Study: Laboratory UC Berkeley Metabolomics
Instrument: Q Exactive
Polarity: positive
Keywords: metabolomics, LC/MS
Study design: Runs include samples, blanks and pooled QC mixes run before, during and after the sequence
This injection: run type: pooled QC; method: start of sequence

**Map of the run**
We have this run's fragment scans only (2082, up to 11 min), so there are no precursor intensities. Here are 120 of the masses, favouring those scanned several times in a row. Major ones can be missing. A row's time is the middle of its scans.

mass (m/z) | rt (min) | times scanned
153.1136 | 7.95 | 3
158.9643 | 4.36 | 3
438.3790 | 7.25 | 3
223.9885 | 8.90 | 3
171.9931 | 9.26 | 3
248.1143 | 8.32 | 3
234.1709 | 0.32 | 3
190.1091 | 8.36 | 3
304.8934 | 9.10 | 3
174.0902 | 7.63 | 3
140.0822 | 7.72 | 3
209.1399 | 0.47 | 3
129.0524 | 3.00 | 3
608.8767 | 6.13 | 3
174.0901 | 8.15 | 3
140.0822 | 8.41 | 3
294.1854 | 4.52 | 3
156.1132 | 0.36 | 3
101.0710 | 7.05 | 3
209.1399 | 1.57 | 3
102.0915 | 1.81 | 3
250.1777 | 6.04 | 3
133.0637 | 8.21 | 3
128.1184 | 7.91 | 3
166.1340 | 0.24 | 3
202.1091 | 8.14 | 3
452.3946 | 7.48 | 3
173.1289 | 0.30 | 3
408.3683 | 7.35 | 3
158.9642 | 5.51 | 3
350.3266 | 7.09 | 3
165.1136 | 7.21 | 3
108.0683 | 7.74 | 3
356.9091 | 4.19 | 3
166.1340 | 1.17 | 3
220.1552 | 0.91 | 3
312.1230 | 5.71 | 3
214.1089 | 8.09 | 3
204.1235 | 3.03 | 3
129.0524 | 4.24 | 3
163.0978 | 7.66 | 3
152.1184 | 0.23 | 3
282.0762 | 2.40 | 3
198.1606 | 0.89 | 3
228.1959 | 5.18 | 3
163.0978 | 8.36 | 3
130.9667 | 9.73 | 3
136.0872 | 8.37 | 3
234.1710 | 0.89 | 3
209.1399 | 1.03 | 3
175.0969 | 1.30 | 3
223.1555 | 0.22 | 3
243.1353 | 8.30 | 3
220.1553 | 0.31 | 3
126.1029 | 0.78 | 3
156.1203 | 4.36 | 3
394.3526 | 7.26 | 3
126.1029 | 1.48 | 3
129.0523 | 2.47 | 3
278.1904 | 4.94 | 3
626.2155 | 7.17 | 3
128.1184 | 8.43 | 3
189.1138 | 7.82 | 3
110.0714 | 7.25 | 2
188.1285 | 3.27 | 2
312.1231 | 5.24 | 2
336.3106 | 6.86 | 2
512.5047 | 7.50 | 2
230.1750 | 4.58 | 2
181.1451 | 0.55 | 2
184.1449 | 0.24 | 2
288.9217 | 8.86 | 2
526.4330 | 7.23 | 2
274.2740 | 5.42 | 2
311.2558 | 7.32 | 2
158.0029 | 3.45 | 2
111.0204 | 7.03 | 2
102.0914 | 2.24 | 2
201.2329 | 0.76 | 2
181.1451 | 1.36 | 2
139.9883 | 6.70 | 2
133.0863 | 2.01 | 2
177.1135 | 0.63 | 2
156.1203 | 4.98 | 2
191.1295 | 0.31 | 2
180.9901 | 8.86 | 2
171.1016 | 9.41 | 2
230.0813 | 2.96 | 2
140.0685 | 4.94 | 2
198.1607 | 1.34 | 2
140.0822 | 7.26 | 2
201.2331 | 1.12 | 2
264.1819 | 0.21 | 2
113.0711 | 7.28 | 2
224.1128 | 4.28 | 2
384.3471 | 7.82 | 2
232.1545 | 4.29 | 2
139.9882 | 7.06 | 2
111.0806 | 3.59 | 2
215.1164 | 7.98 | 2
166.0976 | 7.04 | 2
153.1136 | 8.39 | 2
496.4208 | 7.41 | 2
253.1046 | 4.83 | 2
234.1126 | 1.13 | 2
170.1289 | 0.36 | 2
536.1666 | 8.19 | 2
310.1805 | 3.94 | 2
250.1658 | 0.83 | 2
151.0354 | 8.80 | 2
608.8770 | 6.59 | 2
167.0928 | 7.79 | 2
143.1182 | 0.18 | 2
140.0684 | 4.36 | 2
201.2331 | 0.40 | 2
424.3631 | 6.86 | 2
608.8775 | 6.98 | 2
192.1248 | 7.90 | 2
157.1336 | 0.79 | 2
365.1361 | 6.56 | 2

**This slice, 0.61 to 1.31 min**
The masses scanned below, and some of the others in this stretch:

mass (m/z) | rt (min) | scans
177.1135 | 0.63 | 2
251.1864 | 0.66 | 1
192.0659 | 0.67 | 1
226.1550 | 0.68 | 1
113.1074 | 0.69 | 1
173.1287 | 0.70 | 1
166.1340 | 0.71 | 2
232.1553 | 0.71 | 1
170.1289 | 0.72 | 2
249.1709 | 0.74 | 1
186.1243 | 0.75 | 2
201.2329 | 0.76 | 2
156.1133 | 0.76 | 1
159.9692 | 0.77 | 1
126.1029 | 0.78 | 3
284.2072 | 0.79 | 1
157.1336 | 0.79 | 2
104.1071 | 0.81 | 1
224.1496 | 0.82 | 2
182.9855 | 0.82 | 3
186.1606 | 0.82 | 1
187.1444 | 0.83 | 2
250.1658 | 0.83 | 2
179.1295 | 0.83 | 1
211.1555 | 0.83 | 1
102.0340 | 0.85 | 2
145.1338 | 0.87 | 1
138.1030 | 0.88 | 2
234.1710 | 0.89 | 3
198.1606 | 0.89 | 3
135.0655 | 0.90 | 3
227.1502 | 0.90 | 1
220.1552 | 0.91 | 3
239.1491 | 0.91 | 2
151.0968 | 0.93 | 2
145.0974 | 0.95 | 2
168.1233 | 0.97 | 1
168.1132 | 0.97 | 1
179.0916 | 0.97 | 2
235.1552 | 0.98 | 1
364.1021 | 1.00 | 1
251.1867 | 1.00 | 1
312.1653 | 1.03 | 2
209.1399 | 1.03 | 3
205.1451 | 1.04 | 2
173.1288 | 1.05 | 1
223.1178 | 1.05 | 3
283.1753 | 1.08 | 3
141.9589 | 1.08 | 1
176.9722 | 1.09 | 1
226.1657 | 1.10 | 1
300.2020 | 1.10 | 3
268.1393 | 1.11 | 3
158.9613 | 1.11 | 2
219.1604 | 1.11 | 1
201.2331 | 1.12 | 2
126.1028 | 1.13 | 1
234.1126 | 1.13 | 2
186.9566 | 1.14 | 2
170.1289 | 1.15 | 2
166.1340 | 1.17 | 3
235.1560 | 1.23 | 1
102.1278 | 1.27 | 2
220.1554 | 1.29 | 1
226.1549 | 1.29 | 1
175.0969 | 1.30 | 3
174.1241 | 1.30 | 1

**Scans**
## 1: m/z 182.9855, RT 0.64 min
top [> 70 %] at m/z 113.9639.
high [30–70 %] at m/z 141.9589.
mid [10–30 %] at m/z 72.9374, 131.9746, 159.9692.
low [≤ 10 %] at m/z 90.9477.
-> Likely inorganic or metal-containing ion.

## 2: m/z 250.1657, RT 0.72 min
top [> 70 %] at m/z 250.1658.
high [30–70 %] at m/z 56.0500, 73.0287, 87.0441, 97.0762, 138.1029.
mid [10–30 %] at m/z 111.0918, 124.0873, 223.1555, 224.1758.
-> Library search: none. No formula scored well. Losses from the precursor: HCN to 223.1555. Low-mass fragments fit 138.1029 C7H12N3+, 124.0873 C6H10N3+, 111.0918 C6H11N2+, 97.0762 C5H9N2+, 87.0441 C4H7O2+, 73.0287 C3H5O2+, 56.0500 C3H6N+.

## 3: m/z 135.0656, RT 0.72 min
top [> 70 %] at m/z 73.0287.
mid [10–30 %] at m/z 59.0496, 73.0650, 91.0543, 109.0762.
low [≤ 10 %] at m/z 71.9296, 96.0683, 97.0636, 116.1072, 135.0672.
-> Ion C5H11O4+, likely [M+H]+ of C5H10O4; structure open.
Assigned peaks: 73.0650 C4H9O+ (loss of CH2O3); 73.0287 C3H5O2+ (loss of C2H6O2); 59.0496 C3H7O+ (loss of C2H4O3)

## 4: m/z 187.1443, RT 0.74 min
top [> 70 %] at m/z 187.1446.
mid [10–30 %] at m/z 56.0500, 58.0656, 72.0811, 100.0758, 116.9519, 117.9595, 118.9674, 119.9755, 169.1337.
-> Ion C9H19N2O2+, likely [M+H]+ of C9H18N2O2; structure open.
Assigned peaks: 187.1446 precursor; 169.1337 C9H17N2O+ (loss of H2O); 100.0758 C5H10NO+ (loss of C4H9NO); 72.0811 C4H10N+; 58.0656 C3H8N+; 56.0500 C3H6N+

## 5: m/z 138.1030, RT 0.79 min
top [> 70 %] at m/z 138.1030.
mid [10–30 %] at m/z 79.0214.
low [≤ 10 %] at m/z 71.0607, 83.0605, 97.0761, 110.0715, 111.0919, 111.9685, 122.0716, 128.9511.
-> Best ion formula, uncertain: C7H12N3+. This ion alone may not settle the call.
Assigned peaks: 138.1030 precursor; 122.0716 C6H8N3+ (loss of CH4); 111.0919 C6H11N2+ (loss of HCN); 110.0715 C5H8N3+ (loss of C2H4); 97.0761 C5H9N2+ (loss of C2H3N); 83.0605 C4H7N2+ (loss of C3H5N); 71.0607 C3H7N2+ (loss of C4H5N)

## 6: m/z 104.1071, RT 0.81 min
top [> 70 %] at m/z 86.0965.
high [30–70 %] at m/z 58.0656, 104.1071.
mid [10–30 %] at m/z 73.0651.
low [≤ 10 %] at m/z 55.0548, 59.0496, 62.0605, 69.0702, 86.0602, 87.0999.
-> Composition C5H14NO+; not identified further.
Assigned peaks: 104.1071 precursor; 86.0965 C5H12N+ (loss of H2O); 73.0651 C4H9O+ (loss of CH5N); 69.0702 C5H9+ (loss of H2O + NH3); 62.0605 C2H8NO+ (loss of C3H6); 59.0496 C3H7O+ (loss of C2H7N); 58.0656 C3H8N+ (loss of C2H6O); 55.0548 C4H7+

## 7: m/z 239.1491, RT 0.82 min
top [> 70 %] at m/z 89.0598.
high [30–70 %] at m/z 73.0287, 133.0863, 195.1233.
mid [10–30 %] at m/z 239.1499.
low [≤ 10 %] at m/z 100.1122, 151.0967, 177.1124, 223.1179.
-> Composition C10H23O6+; not identified further. May be an in-source fragment.
Assigned peaks: 239.1499 precursor; 223.1179 C9H19O6+ (loss of CH4); 195.1233 C8H19O5+ (loss of C2H4O); 177.1124 C8H17O4+ (loss of C2H6O2); 151.0967 C6H15O4+ (loss of C4H8O2); 133.0863 C6H13O3+; 89.0598 C4H9O2+; 73.0287 C3H5O2+

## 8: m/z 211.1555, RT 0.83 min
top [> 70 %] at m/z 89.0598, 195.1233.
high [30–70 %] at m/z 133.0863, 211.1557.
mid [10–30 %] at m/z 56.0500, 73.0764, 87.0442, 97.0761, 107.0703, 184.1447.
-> Composition C10H19N4O+; not identified further. This ion alone may not settle the call.

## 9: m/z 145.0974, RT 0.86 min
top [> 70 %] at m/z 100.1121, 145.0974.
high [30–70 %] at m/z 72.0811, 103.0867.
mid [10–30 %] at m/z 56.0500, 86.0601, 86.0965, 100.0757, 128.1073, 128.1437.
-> Ion C6H13N2O2+, likely [M+H]+ of C6H12N2O2; structure open.
Assigned peaks: 145.0974 precursor; 103.0867 C4H11N2O+ (loss of C2H2O); 100.0757 C5H10NO+ (loss of CH3NO); 86.0965 C5H12N+ (loss of CHNO2); 86.0601 C4H8NO+ (loss of C2H5NO); 72.0811 C4H10N+ (loss of C2H3NO2); 56.0500 C3H6N+ (loss of C3H7NO2)

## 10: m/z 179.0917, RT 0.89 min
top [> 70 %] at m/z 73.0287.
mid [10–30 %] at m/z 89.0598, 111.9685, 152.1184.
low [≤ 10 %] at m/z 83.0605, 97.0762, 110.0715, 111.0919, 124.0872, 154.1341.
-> Ion C7H15O5+, likely [M+H]+ of C7H14O5; structure open.
Candidates for C7H14O5 [M+H]+, with the chance of each: 2-[2-(2-hydroxyethoxy)ethoxy]ethyl formate, O=COCCOCCOCCO 0.41; none of these 0.59
Assigned peaks: 89.0598 C4H9O2+ (loss of C3H6O3); 73.0287 C3H5O2+

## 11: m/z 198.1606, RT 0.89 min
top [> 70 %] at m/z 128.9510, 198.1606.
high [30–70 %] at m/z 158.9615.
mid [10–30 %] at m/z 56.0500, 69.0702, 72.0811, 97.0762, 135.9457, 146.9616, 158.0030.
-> Best ion formula, uncertain: C10H20N3O+. This ion alone may not settle the call.
Assigned peaks: 198.1606 precursor; 97.0762 C5H9N2+; 72.0811 C4H10N+; 69.0702 C5H9+; 56.0500 C3H6N+

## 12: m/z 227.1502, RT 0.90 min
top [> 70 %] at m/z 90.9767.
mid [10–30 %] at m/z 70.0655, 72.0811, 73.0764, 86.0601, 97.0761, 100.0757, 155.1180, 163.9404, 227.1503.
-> Best ion formula, uncertain: C10H19N4O2+. The call may need more than this one scan.
Assigned peaks: 227.1503 precursor; 155.1180 C8H15N2O+ (loss of C2H4N2O); 100.0757 C5H10NO+; 97.0761 C5H9N2+; 86.0601 C4H8NO+; 73.0764 C3H9N2+; 72.0811 C4H10N+; 70.0655 C4H8N+

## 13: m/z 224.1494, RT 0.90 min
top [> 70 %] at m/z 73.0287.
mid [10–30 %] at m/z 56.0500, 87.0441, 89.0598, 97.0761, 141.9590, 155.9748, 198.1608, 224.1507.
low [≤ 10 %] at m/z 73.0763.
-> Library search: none. Formula candidates: C9H22NO5+, score 0.35. Low-mass fragments fit 97.0761 C5H9N2+, 89.0598 C4H9O2+, 73.0763 C3H9N2+. Commonly read as 89.0598 (polyethylene glycol unit), though other structures fit.

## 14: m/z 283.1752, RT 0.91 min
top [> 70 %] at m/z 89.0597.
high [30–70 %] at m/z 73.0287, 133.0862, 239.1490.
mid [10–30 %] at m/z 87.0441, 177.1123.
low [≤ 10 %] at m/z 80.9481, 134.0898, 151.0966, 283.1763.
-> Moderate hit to Hexaethylene glycol, OCCOCCOCCOCCOCCOCCO; C12H26O7 as [M+H]+. The formula is firmer than the structure.
Assigned peaks: 283.1763 precursor; 239.1490 C10H23O6+ (loss of C2H4O); 177.1123 C8H17O4+; 151.0966 C6H15O4+; 133.0862 C6H13O3+; 89.0597 C4H9O2+; 87.0441 C4H7O2+

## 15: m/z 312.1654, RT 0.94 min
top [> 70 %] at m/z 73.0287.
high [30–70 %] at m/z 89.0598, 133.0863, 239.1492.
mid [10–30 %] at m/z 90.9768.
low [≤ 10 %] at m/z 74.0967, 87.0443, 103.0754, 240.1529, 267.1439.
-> Ion C12H26NO8+, likely [M+NH4]+ of C12H22O8; structure open.
Candidates for C12H22O8 [M+NH4]+, with the chance of each: O=COCCOCCOCCOCCOCCOC=O (in silico) 0.18; none of these 0.82
Assigned peaks: 267.1439 C11H23O7+ (loss of CH3NO); 239.1492 C10H23O6+ (loss of C2H3NO2); 133.0863 C6H13O3+; 103.0754 C5H11O2+; 89.0598 C4H9O2+; 87.0443 C4H7O2+; 73.0287 C3H5O2+

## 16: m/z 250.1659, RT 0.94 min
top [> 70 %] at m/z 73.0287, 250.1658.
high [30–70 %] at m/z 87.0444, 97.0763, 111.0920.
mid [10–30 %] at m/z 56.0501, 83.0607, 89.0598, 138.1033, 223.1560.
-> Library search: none. No formula scored well. Losses from the precursor: HCN to 223.1560. Low-mass fragments fit 111.0920 C6H11N2+, 97.0763 C5H9N2+, 89.0598 C4H9O2+, 87.0444 C4H7O2+, 83.0607 C4H7N2+, 73.0287 C3H5O2+, 56.0501 C3H6N+. Commonly read as 89.0598 (polyethylene glycol unit), though other structures fit.

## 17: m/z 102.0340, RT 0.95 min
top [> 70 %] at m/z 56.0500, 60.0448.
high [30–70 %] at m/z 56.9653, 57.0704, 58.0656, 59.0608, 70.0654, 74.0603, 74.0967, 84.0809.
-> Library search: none. No formula scored well.

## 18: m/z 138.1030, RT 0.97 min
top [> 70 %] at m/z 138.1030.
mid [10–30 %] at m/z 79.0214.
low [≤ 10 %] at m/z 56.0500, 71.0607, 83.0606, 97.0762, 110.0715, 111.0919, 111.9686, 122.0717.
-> Best ion formula, uncertain: C7H12N3+. The call may need more than this one scan.
Assigned peaks: 138.1030 precursor; 122.0717 C6H8N3+ (loss of CH4); 111.0919 C6H11N2+ (loss of HCN); 110.0715 C5H8N3+ (loss of C2H4); 97.0762 C5H9N2+ (loss of C2H3N); 83.0606 C4H7N2+ (loss of C3H5N); 71.0607 C3H7N2+ (loss of C4H5N); 56.0500 C3H6N+ (loss of C4H6N2)

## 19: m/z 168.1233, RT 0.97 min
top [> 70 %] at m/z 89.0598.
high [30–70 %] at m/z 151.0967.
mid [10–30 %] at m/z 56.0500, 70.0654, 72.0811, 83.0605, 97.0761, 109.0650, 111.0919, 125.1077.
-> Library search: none. No formula scored well. Losses from the precursor: NH3 to 151.0967. Low-mass fragments fit 151.0967 C6H15O4+, 125.1077 C7H13N2+, 111.0919 C6H11N2+, 97.0761 C5H9N2+, 83.0605 C4H7N2+.

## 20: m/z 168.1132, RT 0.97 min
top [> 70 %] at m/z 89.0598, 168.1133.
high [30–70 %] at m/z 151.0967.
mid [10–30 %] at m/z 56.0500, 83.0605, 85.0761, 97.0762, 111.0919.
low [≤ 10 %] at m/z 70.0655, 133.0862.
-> Best ion formula, uncertain: C8H14N3O+.

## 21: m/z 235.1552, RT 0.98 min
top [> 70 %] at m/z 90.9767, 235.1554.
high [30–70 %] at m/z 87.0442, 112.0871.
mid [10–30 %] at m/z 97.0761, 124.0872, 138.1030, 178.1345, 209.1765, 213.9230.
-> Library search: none. No formula scored well. Low-mass fragments fit 138.1030 C7H12N3+, 124.0872 C6H10N3+, 112.0871 C5H10N3+, 97.0761 C5H9N2+, 87.0442 C4H7O2+.

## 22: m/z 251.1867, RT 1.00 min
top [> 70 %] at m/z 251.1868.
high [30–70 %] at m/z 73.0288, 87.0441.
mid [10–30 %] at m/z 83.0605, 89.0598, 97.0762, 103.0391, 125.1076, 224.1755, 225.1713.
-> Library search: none. No formula scored well. Losses from the precursor: HCN to 224.1755. Low-mass fragments fit 125.1076 C7H13N2+, 97.0762 C5H9N2+, 89.0598 C4H9O2+, 83.0605 C4H7N2+. Commonly read as 89.0598 (polyethylene glycol unit), though other structures fit.

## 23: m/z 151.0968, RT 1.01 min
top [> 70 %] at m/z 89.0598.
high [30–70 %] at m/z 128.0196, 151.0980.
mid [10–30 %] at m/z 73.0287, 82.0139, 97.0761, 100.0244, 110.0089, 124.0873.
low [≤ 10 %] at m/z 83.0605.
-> Ion C6H15O4+, likely [M+H]+ of C6H14O4; structure open.

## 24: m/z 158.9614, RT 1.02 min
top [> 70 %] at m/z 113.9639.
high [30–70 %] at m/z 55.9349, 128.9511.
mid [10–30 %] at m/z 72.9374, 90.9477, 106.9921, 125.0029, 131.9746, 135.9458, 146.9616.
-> Likely salt cluster ion.

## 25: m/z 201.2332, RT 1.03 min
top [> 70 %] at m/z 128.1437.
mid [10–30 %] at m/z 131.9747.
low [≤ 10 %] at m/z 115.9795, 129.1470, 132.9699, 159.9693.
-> Best ion formula, uncertain: C12H29N2+.
Assigned peaks: 128.1437 C8H18N+ (loss of C4H11N)

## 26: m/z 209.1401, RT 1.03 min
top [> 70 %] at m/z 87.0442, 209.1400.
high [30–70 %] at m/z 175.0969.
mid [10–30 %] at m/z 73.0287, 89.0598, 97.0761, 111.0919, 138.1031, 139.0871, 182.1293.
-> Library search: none. No formula scored well. Losses from the precursor: HCN to 182.1293. Low-mass fragments fit 139.0871 C7H11N2O+, 138.1031 C7H12N3+, 111.0919 C6H11N2+, 97.0761 C5H9N2+, 89.0598 C4H9O2+. Commonly read as 89.0598 (polyethylene glycol unit), though other structures fit.

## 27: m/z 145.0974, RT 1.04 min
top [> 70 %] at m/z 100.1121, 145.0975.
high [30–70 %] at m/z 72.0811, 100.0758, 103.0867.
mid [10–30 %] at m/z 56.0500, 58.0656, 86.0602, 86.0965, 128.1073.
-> Ion C6H13N2O2+, likely [M+H]+ of C6H12N2O2; structure open.
Assigned peaks: 145.0975 precursor; 103.0867 C4H11N2O+ (loss of C2H2O); 100.0758 C5H10NO+ (loss of CH3NO); 86.0965 C5H12N+ (loss of CHNO2); 86.0602 C4H8NO+ (loss of C2H5NO); 72.0811 C4H10N+ (loss of C2H3NO2); 58.0656 C3H8N+ (loss of C3H5NO2); 56.0500 C3H6N+ (loss of C3H7NO2)

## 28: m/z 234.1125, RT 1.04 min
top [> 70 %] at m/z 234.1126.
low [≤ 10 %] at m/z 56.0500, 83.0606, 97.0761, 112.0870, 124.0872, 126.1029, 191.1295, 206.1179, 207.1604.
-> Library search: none. No formula scored well. Losses from the precursor: CO to 206.1179. Low-mass fragments fit 126.1029 C6H12N3+, 124.0872 C6H10N3+, 112.0870 C5H10N3+, 97.0761 C5H9N2+, 83.0606 C4H7N2+, 56.0500 C3H6N+.

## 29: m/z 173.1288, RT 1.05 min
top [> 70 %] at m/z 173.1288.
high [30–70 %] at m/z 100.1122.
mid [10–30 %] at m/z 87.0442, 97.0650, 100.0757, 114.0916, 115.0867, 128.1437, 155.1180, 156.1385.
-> Ion C8H17N2O2+, likely [M+H]+ of C8H16N2O2; structure open.
Candidates for C8H16N2O2 [M+H]+, with the chance of each: CC(=O)C(=O)NCCCCCN (in silico) 0.09; N-(4-acetamidobutyl)acetamide, CC(=O)NCCCCNC(C)=O 0.08; none of these 0.83
Assigned peaks: 173.1288 precursor; 155.1180 C8H15N2O+ (loss of H2O); 115.0867 C5H11N2O+ (loss of C3H6O); 114.0916 C6H12NO+ (loss of C2H5NO); 100.1122 C6H14N+ (loss of C2H3NO2); 100.0757 C5H10NO+ (loss of C3H7NO); 97.0650 C6H9O+ (loss of C2H8N2O); 87.0442 C4H7O2+ (loss of C4H10N2)

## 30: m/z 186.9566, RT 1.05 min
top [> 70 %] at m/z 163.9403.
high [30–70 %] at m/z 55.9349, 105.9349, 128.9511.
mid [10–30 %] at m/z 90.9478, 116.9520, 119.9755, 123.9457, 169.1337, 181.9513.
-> Likely inorganic or metal-containing ion.

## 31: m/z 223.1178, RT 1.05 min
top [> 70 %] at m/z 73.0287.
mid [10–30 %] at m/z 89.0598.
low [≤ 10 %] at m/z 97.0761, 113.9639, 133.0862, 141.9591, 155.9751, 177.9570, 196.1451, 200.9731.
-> Ion C9H19O6+, likely [M+H]+ of C9H18O6; structure open.
Assigned peaks: 133.0862 C6H13O3+ (loss of C3H6O3); 89.0598 C4H9O2+; 73.0287 C3H5O2+

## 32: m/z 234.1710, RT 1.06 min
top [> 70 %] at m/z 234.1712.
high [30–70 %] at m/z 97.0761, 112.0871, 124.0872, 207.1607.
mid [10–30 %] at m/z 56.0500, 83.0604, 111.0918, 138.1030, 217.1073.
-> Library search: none. Formula candidates: C12H20N5+, score 0.15. Losses from the precursor: HCN to 207.1607. Low-mass fragments fit 138.1030 C7H12N3+, 124.0872 C6H10N3+, 112.0871 C5H10N3+, 111.0918 C6H11N2+, 97.0761 C5H9N2+, 83.0604 C4H7N2+, 56.0500 C3H6N+.

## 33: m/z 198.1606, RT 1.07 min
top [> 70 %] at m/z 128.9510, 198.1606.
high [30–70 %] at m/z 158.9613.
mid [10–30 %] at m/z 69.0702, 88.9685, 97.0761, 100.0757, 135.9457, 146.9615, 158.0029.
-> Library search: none. No formula scored well. Low-mass fragments fit 100.0757 C5H10NO+, 97.0761 C5H9N2+, 69.0702 C5H9+.

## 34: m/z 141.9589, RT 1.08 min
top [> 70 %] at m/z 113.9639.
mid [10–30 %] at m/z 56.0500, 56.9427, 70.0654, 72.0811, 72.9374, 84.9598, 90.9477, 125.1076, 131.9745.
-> Reads as iron adduct ion (FeC3H4NO2+). A better scan would help confirm this.

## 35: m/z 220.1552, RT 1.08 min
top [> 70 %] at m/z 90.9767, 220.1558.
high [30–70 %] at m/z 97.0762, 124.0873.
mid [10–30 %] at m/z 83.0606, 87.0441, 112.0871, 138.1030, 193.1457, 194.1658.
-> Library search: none. No formula scored well. Low-mass fragments fit 138.1030 C7H12N3+, 124.0873 C6H10N3+, 112.0871 C5H10N3+, 97.0762 C5H9N2+, 87.0441 C4H7O2+, 83.0606 C4H7N2+.

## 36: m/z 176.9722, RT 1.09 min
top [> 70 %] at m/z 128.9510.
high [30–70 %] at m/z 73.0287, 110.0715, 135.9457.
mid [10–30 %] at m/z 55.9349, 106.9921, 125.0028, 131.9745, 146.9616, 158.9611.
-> Likely inorganic or metal-containing ion.

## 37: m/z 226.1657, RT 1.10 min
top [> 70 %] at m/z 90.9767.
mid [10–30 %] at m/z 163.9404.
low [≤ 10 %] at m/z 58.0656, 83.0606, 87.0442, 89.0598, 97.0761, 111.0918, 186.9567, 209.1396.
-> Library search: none. No formula scored well. Low-mass fragments fit 111.0918 C6H11N2+, 97.0761 C5H9N2+, 83.0606 C4H7N2+.

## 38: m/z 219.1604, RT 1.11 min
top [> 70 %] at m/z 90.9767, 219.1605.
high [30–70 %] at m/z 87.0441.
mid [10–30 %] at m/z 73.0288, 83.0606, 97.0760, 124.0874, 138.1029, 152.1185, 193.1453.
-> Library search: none. No formula scored well. Low-mass fragments fit 152.1185 C8H14N3+, 138.1029 C7H12N3+, 124.0874 C6H10N3+, 97.0760 C5H9N2+, 87.0441 C4H7O2+, 83.0606 C4H7N2+, 73.0288 C3H5O2+.

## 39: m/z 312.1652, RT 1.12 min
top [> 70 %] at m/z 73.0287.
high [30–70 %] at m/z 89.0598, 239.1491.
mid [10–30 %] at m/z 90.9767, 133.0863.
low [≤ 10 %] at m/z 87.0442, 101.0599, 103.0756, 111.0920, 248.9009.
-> Ion C12H26NO8+, likely [M+NH4]+ of C12H22O8; structure open.
Candidates for C12H22O8 [M+NH4]+, with the chance of each: O=COCCOCCOCCOCCOCCOC=O (in silico) 0.18; none of these 0.82
Assigned peaks: 239.1491 C10H23O6+ (loss of C2H3NO2); 133.0863 C6H13O3+; 103.0756 C5H11O2+; 101.0599 C5H9O2+; 89.0598 C4H9O2+; 87.0442 C4H7O2+; 73.0287 C3H5O2+

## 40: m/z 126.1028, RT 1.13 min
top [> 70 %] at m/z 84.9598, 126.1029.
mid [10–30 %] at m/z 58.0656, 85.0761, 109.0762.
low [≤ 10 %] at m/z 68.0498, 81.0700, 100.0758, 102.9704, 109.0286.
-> Ion C6H12N3+, likely [M+H]+ of C6H11N3; structure open.

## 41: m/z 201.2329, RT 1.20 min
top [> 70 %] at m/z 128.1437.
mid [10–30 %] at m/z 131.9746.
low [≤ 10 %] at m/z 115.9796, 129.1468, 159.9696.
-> Best ion formula, uncertain: C12H29N2+.
Assigned peaks: 128.1437 C8H18N+ (loss of C4H11N)

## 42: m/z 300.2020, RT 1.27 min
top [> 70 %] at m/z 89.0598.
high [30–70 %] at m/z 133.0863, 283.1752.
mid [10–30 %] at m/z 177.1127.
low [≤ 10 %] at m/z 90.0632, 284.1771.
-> Likely Hexaethylene glycol, OCCOCCOCCOCCOCCOCCO (C12H26O7, [M+NH4]+).
Candidates for C12H26O7 [M+NH4]+, with the chance of each: Hexaethylene glycol, OCCOCCOCCOCCOCCOCCO 0.81; none of these 0.19
Assigned peaks: 283.1752 C12H27O7+ (loss of NH3); 133.0863 C6H13O3+ from *CCOCCOCCO; 89.0598 C4H9O2+ from *CCOCCO

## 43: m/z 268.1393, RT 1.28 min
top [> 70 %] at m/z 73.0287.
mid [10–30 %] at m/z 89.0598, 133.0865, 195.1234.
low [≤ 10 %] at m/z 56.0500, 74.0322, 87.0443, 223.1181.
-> Ion C10H22NO7+, likely [M+NH4]+ of C10H18O7; structure open. Likely class: Carboxylic acids and derivatives.
Candidates for C10H18O7 [M+NH4]+, with the chance of each: 2-[2-[2-(2-formyloxyethoxy)ethoxy]ethoxy]ethyl formate, O=COCCOCCOCCOCCOC=O 0.39; O=CC(=O)OCCOCCOCCOCCO (in silico) 0.06; none of these 0.55
Assigned peaks: 223.1181 C9H19O6+ (loss of CH3NO); 195.1234 C8H19O5+ (loss of C2H3NO2); 133.0865 C6H13O3+; 89.0598 C4H9O2+; 87.0443 C4H7O2+; 73.0287 C3H5O2+

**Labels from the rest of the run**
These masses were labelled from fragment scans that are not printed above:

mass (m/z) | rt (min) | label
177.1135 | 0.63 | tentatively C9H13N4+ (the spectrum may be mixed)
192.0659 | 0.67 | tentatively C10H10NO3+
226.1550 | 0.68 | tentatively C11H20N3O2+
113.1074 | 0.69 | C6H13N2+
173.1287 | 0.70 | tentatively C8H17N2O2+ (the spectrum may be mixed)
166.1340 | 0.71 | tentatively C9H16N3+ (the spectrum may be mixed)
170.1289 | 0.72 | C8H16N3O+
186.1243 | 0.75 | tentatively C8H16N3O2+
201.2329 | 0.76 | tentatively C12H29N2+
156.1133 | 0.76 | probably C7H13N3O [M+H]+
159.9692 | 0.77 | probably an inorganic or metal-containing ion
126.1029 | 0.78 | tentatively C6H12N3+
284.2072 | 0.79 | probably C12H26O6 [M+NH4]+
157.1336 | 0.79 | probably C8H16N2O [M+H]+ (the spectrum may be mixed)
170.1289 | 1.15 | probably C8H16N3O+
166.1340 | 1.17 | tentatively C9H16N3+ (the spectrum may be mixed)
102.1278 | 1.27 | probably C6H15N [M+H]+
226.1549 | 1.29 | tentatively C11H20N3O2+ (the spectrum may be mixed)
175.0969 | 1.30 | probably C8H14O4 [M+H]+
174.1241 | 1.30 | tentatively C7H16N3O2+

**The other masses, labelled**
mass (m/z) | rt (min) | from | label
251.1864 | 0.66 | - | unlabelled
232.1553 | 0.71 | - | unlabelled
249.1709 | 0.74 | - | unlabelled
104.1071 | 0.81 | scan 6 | C5H14NO+
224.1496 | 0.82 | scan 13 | unlabelled
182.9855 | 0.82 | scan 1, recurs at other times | probably an inorganic or metal-containing ion (perhaps background, or a peak's tail)
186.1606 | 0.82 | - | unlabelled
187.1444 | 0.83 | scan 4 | probably C9H18N2O2 [M+H]+
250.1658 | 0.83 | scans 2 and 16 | unlabelled
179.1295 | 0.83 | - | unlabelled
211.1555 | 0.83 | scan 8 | probably C10H19N4O+
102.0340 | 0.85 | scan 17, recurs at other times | unlabelled (perhaps background, or a peak's tail)
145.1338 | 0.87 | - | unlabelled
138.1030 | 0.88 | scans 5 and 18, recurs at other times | tentatively C7H12N3+ (perhaps background, or a peak's tail)
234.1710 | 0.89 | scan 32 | unlabelled
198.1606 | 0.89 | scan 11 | tentatively C10H20N3O+
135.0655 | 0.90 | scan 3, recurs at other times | probably C5H10O4 [M+H]+ (perhaps background, or a peak's tail)
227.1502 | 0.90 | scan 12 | tentatively C10H19N4O2+
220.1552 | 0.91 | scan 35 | unlabelled
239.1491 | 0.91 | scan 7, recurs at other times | C10H23O6+ (perhaps background, or a peak's tail)
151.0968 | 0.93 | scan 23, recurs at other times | probably C6H14O4 [M+H]+ (perhaps background, or a peak's tail)
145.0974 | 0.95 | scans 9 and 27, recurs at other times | probably C6H12N2O2 [M+H]+ (perhaps background, or a peak's tail)
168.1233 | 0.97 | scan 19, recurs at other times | unlabelled (perhaps background, or a peak's tail)
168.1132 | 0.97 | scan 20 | tentatively C8H14N3O+
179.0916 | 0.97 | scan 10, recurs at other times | probably C7H14O5 [M+H]+ (perhaps background, or a peak's tail)
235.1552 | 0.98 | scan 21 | unlabelled
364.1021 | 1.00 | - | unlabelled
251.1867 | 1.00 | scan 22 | unlabelled
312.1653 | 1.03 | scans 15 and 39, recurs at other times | probably C12H22O8 [M+NH4]+ (perhaps background, or a peak's tail)
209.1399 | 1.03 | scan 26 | unlabelled
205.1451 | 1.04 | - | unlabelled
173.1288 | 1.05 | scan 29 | probably C8H16N2O2 [M+H]+
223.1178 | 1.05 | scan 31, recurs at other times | probably C9H18O6 [M+H]+ (perhaps background, or a peak's tail)
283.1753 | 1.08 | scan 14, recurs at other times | tentatively Hexaethylene glycol or an isomer, C12H26O7 [M+H]+, usually a lab contaminant (perhaps background, or a peak's tail)
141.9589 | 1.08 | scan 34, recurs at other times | probably an iron adduct ion (perhaps background, or a peak's tail)
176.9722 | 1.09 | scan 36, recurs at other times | probably an inorganic or metal-containing ion (perhaps background, or a peak's tail)
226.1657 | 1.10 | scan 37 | unlabelled
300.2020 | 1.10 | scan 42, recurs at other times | likely Hexaethylene glycol, C12H26O7 [M+NH4]+, usually a lab contaminant (perhaps background, or a peak's tail)
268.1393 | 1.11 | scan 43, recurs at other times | probably C10H18O7 [M+NH4]+ (perhaps background, or a peak's tail)
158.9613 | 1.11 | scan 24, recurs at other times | probably a salt cluster ion (perhaps background, or a peak's tail)
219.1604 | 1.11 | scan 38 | unlabelled
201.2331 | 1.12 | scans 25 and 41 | tentatively C12H29N2+
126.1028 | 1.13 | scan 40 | probably C6H11N3 [M+H]+
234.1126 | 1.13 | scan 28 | unlabelled
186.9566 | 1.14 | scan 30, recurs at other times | probably an inorganic or metal-containing ion (perhaps background, or a peak's tail)
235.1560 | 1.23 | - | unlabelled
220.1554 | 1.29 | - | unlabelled